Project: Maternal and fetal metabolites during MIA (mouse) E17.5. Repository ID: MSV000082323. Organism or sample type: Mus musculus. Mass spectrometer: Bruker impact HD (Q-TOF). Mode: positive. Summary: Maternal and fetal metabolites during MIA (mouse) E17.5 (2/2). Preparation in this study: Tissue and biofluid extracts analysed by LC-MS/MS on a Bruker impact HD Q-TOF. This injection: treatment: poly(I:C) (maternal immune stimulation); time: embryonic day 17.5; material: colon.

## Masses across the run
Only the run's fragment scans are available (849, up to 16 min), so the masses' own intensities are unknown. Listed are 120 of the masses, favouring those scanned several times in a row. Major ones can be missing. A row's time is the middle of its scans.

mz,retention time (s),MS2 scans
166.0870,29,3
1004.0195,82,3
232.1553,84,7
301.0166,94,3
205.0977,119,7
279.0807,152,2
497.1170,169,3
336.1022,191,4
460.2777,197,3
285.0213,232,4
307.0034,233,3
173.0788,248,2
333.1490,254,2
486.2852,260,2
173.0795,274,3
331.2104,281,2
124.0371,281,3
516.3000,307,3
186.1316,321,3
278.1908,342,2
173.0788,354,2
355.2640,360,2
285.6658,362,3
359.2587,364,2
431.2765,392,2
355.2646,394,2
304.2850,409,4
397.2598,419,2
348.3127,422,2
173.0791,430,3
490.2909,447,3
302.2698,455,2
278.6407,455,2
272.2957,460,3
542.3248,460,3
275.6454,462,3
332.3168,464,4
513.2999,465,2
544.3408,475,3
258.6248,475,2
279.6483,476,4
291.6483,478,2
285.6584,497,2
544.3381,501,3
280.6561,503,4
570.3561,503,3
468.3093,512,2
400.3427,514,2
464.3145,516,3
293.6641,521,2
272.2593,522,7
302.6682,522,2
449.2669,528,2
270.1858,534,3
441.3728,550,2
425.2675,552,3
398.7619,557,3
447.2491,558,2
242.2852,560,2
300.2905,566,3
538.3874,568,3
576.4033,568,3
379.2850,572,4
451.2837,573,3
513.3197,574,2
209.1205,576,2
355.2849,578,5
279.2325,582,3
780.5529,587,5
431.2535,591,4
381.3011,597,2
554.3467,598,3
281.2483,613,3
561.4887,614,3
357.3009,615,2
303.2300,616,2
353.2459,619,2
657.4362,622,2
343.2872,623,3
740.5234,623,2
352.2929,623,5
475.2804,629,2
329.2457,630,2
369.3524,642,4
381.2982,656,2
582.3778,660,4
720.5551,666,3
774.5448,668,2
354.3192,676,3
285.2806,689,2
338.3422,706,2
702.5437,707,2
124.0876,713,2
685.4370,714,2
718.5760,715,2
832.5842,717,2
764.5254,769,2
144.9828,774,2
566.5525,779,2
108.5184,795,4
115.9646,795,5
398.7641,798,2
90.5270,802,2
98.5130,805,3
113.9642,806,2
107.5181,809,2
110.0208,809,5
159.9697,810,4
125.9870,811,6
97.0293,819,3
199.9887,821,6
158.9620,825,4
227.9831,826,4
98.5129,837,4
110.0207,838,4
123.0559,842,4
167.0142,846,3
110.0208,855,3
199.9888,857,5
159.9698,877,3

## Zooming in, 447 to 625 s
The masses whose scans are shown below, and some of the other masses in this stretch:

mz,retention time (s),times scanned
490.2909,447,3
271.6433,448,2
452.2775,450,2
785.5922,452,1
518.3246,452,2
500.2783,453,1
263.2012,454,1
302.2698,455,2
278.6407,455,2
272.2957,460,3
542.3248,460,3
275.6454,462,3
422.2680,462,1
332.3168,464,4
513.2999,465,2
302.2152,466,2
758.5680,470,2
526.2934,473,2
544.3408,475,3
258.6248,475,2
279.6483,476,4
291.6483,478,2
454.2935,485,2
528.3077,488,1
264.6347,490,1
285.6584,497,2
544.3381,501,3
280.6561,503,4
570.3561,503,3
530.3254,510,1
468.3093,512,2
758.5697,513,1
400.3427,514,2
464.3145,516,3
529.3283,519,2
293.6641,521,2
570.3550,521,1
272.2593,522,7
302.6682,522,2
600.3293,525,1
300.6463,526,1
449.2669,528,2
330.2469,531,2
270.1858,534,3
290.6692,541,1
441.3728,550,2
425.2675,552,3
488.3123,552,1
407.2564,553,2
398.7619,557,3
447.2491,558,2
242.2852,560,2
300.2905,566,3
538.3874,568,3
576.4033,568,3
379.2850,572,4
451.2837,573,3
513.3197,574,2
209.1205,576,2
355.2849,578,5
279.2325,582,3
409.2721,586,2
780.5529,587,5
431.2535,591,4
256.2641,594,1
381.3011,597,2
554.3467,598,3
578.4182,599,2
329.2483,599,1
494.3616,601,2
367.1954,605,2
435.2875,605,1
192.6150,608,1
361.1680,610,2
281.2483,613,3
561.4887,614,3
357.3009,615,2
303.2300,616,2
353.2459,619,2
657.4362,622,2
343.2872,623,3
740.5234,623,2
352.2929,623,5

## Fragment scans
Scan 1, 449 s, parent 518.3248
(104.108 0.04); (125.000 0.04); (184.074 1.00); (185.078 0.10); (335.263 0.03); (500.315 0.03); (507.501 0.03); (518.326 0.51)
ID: Fragments are those of a lysophosphatidylcholine. Mass fits LPC 18:3, C26H48NO7P, as [M+H]+. The chain is known only by its carbons and double bonds.
Annotated peaks: m/z 518.326 C26H49NO7P+ precursor; m/z 184.074 C5H15NO4P+

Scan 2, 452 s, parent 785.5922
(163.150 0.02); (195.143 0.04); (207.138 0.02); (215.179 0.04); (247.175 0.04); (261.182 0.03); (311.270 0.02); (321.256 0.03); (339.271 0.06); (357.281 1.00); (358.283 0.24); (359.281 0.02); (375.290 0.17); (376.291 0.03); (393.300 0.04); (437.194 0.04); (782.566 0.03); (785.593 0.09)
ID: Likely ChenoDeoxyCholic acid, CC(CCC(=O)O)C1CCC2C3C(O)CC4CC(O)CCC4(C)C3CCC12C or a close isomer (C24H40O4, [2M+H]+). Class: Steroids and steroid derivatives. Another ion of the same compound would help confirm this.
Annotated peaks: m/z 785.593 C48H81O8+ precursor; m/z 393.300 C24H41O4+; m/z 375.290 C24H39O3+; m/z 357.281 C24H37O2+

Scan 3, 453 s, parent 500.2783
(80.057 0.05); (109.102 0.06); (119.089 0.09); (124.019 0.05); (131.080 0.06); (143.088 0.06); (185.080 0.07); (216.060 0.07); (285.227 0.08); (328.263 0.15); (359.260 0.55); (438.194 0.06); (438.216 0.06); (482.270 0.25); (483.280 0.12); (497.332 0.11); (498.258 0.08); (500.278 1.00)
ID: Composition C25H43NO7P+; not identified further.

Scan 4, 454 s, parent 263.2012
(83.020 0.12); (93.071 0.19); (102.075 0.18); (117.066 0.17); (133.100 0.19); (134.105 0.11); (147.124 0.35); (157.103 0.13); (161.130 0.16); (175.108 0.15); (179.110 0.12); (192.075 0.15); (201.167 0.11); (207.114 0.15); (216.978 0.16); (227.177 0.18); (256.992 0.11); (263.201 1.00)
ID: Ion formula probably C17H27O2+. Much of the strong signal is not assigned to this ion.

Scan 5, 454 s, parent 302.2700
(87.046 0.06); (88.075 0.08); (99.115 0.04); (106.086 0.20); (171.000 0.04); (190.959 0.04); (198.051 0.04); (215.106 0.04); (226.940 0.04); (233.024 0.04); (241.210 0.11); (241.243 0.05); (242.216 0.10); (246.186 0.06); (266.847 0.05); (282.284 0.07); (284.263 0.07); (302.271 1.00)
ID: Ion formula probably C17H36NO3+.

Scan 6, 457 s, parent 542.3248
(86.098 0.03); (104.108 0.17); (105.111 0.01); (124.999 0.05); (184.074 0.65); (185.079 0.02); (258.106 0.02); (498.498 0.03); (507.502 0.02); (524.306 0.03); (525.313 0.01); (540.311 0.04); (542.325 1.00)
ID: lysophosphatidylcholine; LPC 20:5; C28H48NO7P; [M+H]+. The chain is known only by its carbons and double bonds.
Annotated peaks: m/z 542.325 C28H49NO7P+ precursor; m/z 184.074 C5H15NO4P+; m/z 124.999 C2H6O4P+; m/z 104.108 C5H14NO+

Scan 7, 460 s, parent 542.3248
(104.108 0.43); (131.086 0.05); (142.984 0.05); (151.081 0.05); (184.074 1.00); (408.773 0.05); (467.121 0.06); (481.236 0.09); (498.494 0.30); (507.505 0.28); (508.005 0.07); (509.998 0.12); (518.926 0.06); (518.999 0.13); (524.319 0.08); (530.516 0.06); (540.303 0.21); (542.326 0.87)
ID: lysophosphatidylcholine; LPC 20:5; C28H48NO7P; [M+H]+.
Annotated peaks: m/z 542.326 C28H49NO7P+ precursor; m/z 184.074 C5H15NO4P+; m/z 131.086 C10H11+; m/z 104.108 C5H14NO+

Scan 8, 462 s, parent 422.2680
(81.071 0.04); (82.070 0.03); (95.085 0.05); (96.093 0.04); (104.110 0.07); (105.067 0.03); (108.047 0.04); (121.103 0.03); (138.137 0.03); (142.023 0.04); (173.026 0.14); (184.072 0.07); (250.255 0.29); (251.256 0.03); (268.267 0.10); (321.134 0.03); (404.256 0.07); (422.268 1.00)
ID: Ion formula probably C20H41NO6P+.

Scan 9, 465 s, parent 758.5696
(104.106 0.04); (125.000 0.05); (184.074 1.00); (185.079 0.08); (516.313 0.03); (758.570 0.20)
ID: Level 3: PC 34:2 | C42H80NO8P | [M+H]+.
Annotated peaks: m/z 758.570 C42H81NO8P+ precursor; m/z 184.074 C5H15NO4P+; m/z 125.000 C2H6O4P+

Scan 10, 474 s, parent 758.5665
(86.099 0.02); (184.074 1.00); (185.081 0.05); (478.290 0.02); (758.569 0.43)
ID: A weak lead: PC 34:2, C42H80NO8P, [M+H]+.
Annotated peaks: m/z 758.569 C42H81NO8P+ precursor; m/z 185.081 C9H13O4+; m/z 184.074 C5H15NO4P+

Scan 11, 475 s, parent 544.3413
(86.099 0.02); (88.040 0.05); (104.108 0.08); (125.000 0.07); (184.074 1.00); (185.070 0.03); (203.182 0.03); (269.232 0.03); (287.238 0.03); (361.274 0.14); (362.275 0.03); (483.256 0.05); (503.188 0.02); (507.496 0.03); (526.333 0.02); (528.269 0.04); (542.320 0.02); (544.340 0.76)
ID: [M+H]+ of LPC 20:4, C28H50NO7P (rule-based lipid annotation). Double-bond position and branching are not determined.
Annotated peaks: m/z 544.340 C28H51NO7P+ precursor; m/z 361.274 C23H37O3+; m/z 184.074 C5H15NO4P+; m/z 125.000 C2H6O4P+; m/z 104.108 C5H14NO+; m/z 88.040 C3H6NO2+

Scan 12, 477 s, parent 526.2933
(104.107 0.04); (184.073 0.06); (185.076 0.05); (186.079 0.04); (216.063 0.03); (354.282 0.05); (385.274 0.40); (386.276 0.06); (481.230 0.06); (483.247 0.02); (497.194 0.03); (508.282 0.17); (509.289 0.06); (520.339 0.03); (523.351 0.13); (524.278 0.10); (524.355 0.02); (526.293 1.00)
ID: Composition C27H45NO7P+; not identified further.

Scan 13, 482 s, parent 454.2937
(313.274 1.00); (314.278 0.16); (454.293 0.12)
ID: Fragments are those of a lysophosphatidylethanolamine. Mass fits LPE 16:0, C21H44NO7P, as [M+H]+.
Annotated peaks: m/z 454.293 C21H45NO7P+ precursor; m/z 313.274 C19H37O3+

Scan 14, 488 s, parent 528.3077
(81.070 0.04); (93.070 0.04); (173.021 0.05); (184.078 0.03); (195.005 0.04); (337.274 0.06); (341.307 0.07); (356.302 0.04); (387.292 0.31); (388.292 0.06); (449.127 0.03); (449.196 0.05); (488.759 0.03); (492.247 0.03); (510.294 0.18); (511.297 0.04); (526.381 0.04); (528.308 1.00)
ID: Ion formula probably C27H47NO7P+. This scan alone may not settle the call.
Annotated peaks: m/z 528.308 C27H47NO7P+ precursor; m/z 341.307 C21H41O3+; m/z 337.274 C21H37O3+; m/z 195.005 C5H8O6P+; m/z 173.021 C3H10O6P+; m/z 93.070 C7H9+; m/z 81.070 C6H9+

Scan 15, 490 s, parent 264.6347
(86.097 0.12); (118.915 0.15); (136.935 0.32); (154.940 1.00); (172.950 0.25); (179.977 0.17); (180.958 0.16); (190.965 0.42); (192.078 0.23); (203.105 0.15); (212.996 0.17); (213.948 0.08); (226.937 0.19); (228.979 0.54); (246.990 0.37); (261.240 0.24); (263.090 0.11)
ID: Likely inorganic or metal-containing ion.

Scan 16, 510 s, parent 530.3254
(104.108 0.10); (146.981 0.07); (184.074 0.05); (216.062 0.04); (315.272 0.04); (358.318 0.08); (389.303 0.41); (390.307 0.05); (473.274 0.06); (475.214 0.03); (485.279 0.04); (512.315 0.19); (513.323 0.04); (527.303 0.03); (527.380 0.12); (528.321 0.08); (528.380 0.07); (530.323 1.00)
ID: Ion formula probably C27H49NO7P+.

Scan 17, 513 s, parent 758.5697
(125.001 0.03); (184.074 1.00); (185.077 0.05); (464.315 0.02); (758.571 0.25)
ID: A weak lead: PC 34:2, C42H80NO8P, [M+H]+.
Annotated peaks: m/z 758.571 C42H81NO8P+ precursor; m/z 184.074 C5H15NO4P+

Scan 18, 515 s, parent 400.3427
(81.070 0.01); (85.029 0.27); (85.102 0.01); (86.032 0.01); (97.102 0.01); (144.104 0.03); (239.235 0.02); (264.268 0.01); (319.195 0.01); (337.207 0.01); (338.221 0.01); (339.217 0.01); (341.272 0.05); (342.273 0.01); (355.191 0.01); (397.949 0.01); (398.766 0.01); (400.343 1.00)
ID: Composition C23H46NO4+; not identified further. Class: Fatty Acyls. This scan alone may not settle the call.
Annotated peaks: m/z 400.343 C23H46NO4+ precursor; m/z 85.102 C6H13+; m/z 85.029 C4H5O2+

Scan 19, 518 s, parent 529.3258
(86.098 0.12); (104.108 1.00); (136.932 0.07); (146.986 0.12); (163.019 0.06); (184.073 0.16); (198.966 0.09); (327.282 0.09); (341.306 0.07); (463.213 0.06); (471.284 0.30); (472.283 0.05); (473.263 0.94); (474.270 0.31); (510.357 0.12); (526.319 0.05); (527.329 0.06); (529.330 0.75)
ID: Mass differences fit C4H8 to 473.263. Fragments with one fitting formula: 104.108 C5H14NO+. Often a marker: 104.108 (choline); isomers are possible. Formula candidates: C28H46N2NaO6+ 0.14.

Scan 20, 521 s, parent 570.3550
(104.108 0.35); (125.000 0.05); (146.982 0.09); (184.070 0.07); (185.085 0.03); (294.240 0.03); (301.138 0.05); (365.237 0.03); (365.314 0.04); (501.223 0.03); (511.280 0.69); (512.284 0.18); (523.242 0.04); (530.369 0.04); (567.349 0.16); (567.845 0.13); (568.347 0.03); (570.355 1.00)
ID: Ion C28H54NNaO7P+, likely [M+Na]+ of C28H54NO7P; structure open. Class: Glycerophospholipids.
Annotated peaks: m/z 570.355 C28H54NNaO7P+ precursor; m/z 511.280 C25H45NaO7P+; m/z 146.982 C2H5NaO4P+; m/z 104.108 C5H14NO+

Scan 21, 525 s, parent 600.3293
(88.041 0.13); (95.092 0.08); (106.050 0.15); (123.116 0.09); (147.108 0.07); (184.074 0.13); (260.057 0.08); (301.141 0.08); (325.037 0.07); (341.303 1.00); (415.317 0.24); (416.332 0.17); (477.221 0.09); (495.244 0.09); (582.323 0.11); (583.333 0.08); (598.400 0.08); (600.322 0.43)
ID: Fragments with one fitting formula: 106.050 C3H8NO3+.

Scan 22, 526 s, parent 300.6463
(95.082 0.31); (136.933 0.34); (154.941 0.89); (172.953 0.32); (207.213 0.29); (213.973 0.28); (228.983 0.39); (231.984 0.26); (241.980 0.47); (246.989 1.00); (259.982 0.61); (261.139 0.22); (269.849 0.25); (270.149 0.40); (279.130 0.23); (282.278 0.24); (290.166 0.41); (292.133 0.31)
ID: Not annotated.

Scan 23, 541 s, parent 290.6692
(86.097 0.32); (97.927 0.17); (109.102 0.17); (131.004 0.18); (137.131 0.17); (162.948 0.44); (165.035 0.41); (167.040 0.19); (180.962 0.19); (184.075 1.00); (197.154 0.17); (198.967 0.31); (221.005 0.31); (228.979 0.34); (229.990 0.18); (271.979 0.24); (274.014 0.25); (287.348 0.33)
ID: Fragments with one fitting formula: 86.097 C5H12N+.

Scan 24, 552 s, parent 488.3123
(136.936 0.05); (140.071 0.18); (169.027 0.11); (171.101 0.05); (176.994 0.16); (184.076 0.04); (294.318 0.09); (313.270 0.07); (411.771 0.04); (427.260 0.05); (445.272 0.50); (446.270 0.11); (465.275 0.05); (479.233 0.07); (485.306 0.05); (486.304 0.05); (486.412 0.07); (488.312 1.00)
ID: A weak lead: LPE O-18:1, C23H48NO6P, [M+Na]+.
Annotated peaks: m/z 488.312 C23H48NNaO6P+ precursor; m/z 445.272 C21H43NaO6P+; m/z 427.260 C21H41NaO5P+; m/z 176.994 C3H7NaO5P+; m/z 140.071 C7H10NO2+

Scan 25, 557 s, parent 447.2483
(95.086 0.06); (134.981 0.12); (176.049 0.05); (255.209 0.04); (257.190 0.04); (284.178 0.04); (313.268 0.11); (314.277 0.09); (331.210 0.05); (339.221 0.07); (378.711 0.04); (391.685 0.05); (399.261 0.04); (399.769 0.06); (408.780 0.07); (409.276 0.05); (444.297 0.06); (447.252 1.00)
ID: Ion formula probably C20H41NaO7P+. Another ion of the same compound would help confirm this.

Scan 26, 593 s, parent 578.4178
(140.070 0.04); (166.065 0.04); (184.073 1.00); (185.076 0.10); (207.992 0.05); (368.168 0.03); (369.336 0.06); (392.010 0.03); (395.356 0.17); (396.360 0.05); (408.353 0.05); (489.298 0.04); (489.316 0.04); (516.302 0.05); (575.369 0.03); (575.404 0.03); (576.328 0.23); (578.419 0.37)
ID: A weak lead: PC O-22:1, C30H60NO7P, [M+H]+.
Annotated peaks: m/z 578.419 C30H61NO7P+ precursor; m/z 395.356 C28H45N+•; m/z 369.336 C23H45O3+; m/z 184.073 C5H15NO4P+

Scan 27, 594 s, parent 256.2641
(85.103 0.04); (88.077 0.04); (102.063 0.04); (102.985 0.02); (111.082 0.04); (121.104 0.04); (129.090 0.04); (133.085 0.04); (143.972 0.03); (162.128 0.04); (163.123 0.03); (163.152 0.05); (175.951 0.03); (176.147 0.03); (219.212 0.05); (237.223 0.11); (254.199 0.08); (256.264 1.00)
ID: Ion formula probably C16H34NO+. This scan alone may not settle the call.

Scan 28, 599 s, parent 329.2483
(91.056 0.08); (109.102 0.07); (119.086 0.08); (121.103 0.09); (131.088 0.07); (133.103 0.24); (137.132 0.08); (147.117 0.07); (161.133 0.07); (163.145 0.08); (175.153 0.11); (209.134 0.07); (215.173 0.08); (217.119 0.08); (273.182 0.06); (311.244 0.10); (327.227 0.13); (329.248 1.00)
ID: Composition C22H33O2+; not identified further.

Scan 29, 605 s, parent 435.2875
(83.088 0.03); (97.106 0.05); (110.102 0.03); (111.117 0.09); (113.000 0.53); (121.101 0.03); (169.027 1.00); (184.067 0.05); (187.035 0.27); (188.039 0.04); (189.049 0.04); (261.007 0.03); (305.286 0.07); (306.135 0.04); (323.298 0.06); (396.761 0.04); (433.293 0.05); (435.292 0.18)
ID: Fragments with one fitting formula: 111.117 C8H15+. Formula candidates: C22H44O6P+ 0.44.

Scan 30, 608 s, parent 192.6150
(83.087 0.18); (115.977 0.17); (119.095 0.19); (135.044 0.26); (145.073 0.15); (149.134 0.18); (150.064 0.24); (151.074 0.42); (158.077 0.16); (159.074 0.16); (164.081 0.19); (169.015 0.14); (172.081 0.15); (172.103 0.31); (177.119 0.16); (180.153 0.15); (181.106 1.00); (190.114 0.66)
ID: No annotation.

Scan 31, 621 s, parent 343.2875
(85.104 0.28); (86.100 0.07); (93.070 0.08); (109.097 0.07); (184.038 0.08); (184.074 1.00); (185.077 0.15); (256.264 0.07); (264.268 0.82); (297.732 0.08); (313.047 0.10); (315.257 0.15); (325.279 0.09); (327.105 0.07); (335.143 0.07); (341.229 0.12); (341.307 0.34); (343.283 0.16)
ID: Mass differences fit C2H4 to 315.257. Fragments with one fitting formula: 93.070 C7H9+.

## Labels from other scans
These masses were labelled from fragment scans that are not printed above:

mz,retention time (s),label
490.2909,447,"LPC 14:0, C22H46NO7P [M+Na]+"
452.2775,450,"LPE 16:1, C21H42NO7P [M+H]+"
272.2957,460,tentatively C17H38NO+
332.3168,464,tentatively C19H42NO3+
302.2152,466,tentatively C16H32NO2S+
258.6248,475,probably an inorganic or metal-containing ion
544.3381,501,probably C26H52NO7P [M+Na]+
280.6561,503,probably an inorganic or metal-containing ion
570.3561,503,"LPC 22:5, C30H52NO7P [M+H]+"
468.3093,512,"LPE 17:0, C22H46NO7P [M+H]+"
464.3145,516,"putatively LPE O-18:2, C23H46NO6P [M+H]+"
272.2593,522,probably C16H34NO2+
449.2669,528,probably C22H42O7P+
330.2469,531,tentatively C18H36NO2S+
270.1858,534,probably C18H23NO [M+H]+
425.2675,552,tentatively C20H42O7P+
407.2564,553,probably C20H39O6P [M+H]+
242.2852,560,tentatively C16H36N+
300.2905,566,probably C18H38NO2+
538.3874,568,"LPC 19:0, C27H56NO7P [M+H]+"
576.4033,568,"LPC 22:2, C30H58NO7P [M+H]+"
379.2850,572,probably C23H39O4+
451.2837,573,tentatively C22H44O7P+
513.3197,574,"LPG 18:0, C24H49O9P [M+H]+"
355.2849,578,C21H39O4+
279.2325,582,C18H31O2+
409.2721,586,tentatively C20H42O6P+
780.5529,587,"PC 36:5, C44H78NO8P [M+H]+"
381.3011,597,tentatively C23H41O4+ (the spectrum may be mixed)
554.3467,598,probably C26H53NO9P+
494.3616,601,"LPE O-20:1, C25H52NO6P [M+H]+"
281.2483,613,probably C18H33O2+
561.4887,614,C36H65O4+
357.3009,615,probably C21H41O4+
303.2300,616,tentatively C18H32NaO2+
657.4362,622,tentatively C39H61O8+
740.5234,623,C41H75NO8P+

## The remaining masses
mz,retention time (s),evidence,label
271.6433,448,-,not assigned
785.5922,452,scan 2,"likely ChenoDeoxyCholic acid or an isomer, C24H40O4 [2M+H]+"
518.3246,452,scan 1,"LPC 18:3, C26H48NO7P [M+H]+"
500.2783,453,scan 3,probably C25H43NO7P+
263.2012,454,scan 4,tentatively C17H27O2+ (the spectrum may be mixed)
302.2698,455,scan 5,tentatively C17H36NO3+
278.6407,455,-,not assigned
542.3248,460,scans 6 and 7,"LPC 20:5, C28H48NO7P [M+H]+"
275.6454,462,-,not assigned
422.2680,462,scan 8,tentatively C20H41NO6P+
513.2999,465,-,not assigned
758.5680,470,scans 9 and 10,"PC 34:2, C42H80NO8P [M+H]+"
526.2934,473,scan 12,probably C27H45NO7P+
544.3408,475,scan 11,"LPC 20:4, C28H50NO7P [M+H]+"
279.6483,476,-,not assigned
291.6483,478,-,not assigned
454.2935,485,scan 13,"LPE 16:0, C21H44NO7P [M+H]+"
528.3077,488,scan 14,tentatively C27H47NO7P+
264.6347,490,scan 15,probably an inorganic or metal-containing ion
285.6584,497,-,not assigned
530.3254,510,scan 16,tentatively C27H49NO7P+
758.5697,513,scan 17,"tentatively PC 34:2, C42H80NO8P [M+H]+"
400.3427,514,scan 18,probably C23H46NO4+
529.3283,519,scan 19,not assigned
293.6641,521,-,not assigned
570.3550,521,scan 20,probably C28H54NO7P [M+Na]+
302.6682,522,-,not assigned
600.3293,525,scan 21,not assigned
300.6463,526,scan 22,not assigned
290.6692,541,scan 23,not assigned
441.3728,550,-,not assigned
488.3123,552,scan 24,"tentatively LPE O-18:1, C23H48NO6P [M+Na]+"
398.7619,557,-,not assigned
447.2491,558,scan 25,tentatively C20H41NaO7P+
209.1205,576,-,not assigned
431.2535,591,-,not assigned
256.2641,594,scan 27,tentatively C16H34NO+
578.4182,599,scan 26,"tentatively PC O-22:1, C30H60NO7P [M+H]+"
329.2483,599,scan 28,probably C22H33O2+
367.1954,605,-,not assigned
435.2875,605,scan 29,not assigned
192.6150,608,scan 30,not assigned
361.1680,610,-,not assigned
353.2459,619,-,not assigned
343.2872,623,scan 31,not assigned
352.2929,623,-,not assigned